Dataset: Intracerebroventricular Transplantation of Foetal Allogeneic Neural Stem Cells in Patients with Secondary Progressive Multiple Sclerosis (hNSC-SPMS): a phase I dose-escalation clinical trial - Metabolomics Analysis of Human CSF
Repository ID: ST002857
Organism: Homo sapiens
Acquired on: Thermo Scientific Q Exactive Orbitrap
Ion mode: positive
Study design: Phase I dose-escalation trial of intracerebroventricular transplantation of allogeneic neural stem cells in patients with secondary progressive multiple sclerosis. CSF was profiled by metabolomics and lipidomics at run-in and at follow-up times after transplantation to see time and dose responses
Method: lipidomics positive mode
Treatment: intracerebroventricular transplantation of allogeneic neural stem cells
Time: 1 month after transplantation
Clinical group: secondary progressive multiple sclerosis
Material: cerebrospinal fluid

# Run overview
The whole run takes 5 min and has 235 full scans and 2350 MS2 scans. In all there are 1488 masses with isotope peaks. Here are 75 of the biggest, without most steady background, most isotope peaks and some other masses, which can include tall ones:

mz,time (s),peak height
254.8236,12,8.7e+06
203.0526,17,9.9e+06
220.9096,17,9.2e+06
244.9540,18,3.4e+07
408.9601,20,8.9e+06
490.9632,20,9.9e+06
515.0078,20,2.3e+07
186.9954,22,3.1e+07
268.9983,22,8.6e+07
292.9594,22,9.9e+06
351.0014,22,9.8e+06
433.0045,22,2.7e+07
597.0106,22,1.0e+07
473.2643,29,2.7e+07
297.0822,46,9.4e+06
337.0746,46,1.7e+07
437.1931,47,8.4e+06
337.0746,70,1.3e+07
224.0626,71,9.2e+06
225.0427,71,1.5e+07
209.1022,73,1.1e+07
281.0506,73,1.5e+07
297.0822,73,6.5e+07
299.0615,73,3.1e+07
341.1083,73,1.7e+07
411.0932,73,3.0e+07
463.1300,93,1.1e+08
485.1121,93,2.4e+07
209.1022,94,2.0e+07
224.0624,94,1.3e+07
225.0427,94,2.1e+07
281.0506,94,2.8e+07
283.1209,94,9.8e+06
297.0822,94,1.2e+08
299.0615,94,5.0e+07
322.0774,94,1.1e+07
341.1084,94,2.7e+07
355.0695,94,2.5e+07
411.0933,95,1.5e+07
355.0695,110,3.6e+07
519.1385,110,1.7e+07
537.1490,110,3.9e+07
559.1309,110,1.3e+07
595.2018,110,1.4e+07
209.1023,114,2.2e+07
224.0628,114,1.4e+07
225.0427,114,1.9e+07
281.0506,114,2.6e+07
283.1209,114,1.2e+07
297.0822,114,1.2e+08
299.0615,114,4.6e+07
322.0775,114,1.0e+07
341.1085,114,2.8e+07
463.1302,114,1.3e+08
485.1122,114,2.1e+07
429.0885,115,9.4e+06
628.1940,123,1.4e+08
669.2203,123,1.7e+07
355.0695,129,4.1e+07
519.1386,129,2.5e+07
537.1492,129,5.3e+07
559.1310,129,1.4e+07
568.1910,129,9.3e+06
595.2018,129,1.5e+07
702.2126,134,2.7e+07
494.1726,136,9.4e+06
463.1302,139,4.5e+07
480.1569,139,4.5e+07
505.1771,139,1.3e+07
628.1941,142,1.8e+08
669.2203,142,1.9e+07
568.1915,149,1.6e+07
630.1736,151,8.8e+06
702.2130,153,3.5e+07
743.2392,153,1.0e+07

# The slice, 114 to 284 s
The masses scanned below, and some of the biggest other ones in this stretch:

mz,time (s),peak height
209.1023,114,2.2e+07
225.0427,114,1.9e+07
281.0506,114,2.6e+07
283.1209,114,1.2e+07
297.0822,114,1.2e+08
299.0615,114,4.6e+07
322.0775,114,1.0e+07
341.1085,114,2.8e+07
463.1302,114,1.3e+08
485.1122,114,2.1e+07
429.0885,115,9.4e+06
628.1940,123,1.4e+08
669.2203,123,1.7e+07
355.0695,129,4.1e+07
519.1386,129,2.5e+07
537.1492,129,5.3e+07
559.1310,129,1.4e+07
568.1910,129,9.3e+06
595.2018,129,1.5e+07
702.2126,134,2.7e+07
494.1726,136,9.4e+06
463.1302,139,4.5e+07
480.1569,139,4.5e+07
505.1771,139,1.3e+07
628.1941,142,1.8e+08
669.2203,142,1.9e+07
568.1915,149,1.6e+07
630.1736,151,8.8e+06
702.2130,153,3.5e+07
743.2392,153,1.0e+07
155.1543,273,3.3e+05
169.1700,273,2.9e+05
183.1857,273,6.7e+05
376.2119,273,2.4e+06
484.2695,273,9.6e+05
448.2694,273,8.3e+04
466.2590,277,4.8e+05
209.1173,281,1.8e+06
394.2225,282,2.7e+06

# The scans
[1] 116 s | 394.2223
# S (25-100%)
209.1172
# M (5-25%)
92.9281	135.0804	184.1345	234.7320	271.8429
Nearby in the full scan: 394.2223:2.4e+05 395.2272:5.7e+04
[M+NH4]+ of C21H28O6, probably Bisphenol A bis(2,3-dihydroxypropyl) ether, CC(C)(c1ccc(OCC(O)CO)cc1)c1ccc(OCC(O)CO)cc1.
Chance of each structure for C21H28O6 [M+NH4]+: Bisphenol A bis(2,3-dihydroxypropyl) ether, CC(C)(c1ccc(OCC(O)CO)cc1)c1ccc(OCC(O)CO)cc1: 0.85; something else: 0.15

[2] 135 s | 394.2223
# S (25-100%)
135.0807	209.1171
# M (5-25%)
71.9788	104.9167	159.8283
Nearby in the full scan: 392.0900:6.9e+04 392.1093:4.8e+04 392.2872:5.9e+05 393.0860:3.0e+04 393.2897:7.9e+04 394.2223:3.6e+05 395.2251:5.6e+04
[M+NH4]+ of C21H28O6; best candidate, uncertain: Bisphenol A bis(2,3-dihydroxypropyl) ether, CC(C)(c1ccc(OCC(O)CO)cc1)c1ccc(OCC(O)CO)cc1. Class: Benzene and substituted derivatives.
Chance of each structure for C21H28O6 [M+NH4]+: Bisphenol A bis(2,3-dihydroxypropyl) ether, CC(C)(c1ccc(OCC(O)CO)cc1)c1ccc(OCC(O)CO)cc1: 0.55; something else: 0.45

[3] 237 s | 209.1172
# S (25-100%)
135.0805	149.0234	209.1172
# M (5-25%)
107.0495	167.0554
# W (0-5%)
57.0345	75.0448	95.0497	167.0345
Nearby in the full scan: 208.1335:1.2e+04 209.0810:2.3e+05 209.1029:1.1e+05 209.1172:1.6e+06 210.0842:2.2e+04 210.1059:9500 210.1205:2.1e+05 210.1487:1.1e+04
This mass peaks at the same time as that of scan 1, whose fragments include this mass, so it may be a piece formed before the scan. Going by this scan only: Ion formula C12H17O3+; adduct and structure open. Possibly formed in the source.

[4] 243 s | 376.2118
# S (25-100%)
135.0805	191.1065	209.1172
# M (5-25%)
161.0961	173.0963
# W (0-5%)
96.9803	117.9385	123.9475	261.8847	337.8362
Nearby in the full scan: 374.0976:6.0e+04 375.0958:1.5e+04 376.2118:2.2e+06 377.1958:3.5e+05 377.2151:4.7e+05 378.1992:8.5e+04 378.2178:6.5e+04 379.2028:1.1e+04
Putatively Bisphenol A (2,3-dihydroxypropyl) glycidyl ether (C21H26O5, [M+NH4]+): CC(C)(c1ccc(OCC(O)CO)cc1)c1ccc(OCC2CO2)cc1

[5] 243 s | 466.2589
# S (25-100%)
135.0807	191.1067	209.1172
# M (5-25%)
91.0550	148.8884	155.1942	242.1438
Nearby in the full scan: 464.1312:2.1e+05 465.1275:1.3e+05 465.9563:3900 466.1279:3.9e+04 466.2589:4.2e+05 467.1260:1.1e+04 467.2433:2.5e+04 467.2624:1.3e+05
Ion C28H36NO5+, likely [M+NH4]+ of C28H32O5; structure open. Class: Benzene and substituted derivatives.
Chance of each structure for C28H32O5 [M+NH4]+: CC(C)(c1ccc(OCC(O)COCc2ccccc2)cc1)c1ccc(OCC2CO2)cc1 (in silico): 0.19; something else: 0.81

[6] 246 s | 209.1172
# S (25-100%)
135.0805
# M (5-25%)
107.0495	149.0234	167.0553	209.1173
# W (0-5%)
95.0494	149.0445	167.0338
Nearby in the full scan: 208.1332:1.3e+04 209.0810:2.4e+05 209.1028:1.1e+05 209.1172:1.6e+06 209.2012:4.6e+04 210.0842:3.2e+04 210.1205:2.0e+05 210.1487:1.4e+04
This mass peaks at the same time as that of scan 1, whose fragments include this mass, so it may be a piece broken off in the ion source. Going by this scan only: Ion formula C12H17O3+; adduct and structure open. Possibly formed in the source.

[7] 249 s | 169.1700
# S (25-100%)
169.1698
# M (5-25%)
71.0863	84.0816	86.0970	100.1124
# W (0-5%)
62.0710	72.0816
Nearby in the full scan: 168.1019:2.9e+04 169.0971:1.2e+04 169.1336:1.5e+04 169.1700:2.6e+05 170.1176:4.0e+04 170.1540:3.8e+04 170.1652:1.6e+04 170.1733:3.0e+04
Ion formula C10H21N2+; adduct and structure open.

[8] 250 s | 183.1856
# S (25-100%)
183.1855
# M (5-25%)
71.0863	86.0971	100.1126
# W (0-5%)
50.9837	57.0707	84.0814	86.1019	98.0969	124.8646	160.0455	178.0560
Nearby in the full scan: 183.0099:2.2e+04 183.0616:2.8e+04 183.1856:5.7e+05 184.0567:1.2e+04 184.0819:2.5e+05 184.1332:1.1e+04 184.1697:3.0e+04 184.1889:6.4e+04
Ion formula C11H23N2+; adduct and structure open.

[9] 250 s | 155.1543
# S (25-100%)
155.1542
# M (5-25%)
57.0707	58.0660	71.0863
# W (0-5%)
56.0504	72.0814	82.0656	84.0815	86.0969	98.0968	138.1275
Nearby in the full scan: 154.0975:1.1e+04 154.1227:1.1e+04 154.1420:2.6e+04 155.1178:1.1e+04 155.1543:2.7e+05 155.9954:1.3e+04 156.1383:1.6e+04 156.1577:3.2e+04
Ion C9H19N2+, likely [M+H]+ of C9H18N2; structure open.

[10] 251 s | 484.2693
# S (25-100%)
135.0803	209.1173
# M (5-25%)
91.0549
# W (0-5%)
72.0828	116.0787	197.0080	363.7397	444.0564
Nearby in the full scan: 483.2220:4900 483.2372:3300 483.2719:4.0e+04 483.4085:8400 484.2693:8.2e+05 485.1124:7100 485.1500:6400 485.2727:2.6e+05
Ion C28H38NO6+, likely [M+NH4]+ of C28H34O6; structure open. Class: Benzene and substituted derivatives.
Chance of each structure for C28H34O6 [M+NH4]+: CC(C)(c1ccc(OCC(O)CO)cc1)c1ccc(OCC(O)COCc2ccccc2)cc1 (in silico): 0.22; something else: 0.78

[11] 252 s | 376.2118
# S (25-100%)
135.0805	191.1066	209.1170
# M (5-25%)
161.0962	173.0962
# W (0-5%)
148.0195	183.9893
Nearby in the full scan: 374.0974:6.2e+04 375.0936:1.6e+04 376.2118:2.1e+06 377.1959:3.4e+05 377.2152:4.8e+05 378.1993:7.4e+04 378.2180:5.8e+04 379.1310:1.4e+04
Level 2: Bisphenol A (2,3-dihydroxypropyl) glycidyl ether | C21H26O5 | [M+NH4]+ | CC(C)(c1ccc(OCC(O)CO)cc1)c1ccc(OCC2CO2)cc1

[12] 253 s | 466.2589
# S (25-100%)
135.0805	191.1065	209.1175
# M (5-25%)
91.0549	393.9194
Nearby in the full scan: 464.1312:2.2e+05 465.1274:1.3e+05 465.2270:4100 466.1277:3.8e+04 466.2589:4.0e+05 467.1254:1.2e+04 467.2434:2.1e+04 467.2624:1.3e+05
Ion C28H36NO5+, likely [M+NH4]+ of C28H32O5; structure open. Class: Benzene and substituted derivatives.
Chance of each structure for C28H32O5 [M+NH4]+: CC(C)(c1ccc(OCC(O)COCc2ccccc2)cc1)c1ccc(OCC2CO2)cc1 (in silico): 0.19; something else: 0.81

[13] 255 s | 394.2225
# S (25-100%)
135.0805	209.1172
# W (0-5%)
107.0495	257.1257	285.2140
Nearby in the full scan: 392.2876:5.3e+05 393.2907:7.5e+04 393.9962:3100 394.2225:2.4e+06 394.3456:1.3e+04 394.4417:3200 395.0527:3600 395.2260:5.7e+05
Best structure, with high confidence: Bisphenol A bis(2,3-dihydroxypropyl) ether, CC(C)(c1ccc(OCC(O)CO)cc1)c1ccc(OCC(O)CO)cc1 (C21H28O6, [M+NH4]+).
Chance of each structure for C21H28O6 [M+NH4]+: Bisphenol A bis(2,3-dihydroxypropyl) ether, CC(C)(c1ccc(OCC(O)CO)cc1)c1ccc(OCC(O)CO)cc1: 0.93; something else: 0.07

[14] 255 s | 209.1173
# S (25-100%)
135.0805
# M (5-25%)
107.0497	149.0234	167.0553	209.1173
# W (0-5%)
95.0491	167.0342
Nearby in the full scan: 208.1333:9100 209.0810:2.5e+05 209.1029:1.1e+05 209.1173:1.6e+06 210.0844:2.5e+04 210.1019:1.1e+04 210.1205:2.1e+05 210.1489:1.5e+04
This mass peaks at the same time as that of scan 1, which has this ion among its fragments, so it may be a piece broken off in the ion source. Without that clue: Ion formula C12H17O3+; adduct and structure open. Possibly formed in the source.

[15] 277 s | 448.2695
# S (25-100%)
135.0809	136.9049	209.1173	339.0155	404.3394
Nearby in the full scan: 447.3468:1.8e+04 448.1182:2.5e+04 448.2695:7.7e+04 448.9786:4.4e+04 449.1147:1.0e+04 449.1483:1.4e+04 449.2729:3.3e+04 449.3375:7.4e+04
Ion formula C25H38NO6+; adduct and structure open.
Chance of each structure for C25H34O6 [M+NH4]+: CCCCOCC(=O)COc1ccc(C(C)(C)c2ccc(OCC(O)CO)cc2)cc1: 0.28; something else: 0.72

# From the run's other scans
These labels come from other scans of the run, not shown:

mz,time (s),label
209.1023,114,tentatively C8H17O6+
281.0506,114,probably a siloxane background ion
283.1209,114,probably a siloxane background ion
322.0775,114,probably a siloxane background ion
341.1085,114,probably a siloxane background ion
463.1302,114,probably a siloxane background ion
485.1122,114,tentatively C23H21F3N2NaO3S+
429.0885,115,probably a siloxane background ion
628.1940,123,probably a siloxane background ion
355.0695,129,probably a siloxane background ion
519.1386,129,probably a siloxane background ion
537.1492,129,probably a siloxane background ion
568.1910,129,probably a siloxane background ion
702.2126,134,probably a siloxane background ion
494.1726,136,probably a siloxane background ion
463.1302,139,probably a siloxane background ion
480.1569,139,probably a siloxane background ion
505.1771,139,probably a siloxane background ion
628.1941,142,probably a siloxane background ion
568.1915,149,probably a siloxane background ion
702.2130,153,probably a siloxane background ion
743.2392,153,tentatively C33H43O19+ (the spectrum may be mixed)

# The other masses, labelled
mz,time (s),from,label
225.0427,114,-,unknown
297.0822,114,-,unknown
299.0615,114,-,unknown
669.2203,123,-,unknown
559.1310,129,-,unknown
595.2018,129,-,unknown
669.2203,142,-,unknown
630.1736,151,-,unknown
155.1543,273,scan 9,probably C9H18N2 [M+H]+
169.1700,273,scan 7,C10H21N2+
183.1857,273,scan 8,C11H23N2+
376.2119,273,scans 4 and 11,"putatively Bisphenol A (2,3-dihydroxypropyl) glycidyl ether, C21H26O5 [M+NH4]+, usually a lab contaminant"
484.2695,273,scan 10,probably C28H34O6 [M+NH4]+
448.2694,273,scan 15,C25H38NO6+
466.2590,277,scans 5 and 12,probably C28H32O5 [M+NH4]+
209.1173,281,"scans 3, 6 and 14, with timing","C12H17O3+, probably an in-source fragment of the molecule that gives 394.2225 (likely Bisphenol A bis(2,3-dihydroxypropyl) ether), usually a lab contaminant"
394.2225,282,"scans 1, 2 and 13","likely Bisphenol A bis(2,3-dihydroxypropyl) ether, C21H28O6 [M+NH4]+, usually a lab contaminant"

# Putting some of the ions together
- At 282 s, 2 masses probably come from one molecule, likely Bisphenol A bis(2,3-dihydroxypropyl) ether (C21H28O6), usually a lab contaminant: 394.2225 [M+NH4]+ and 209.1173 fragment.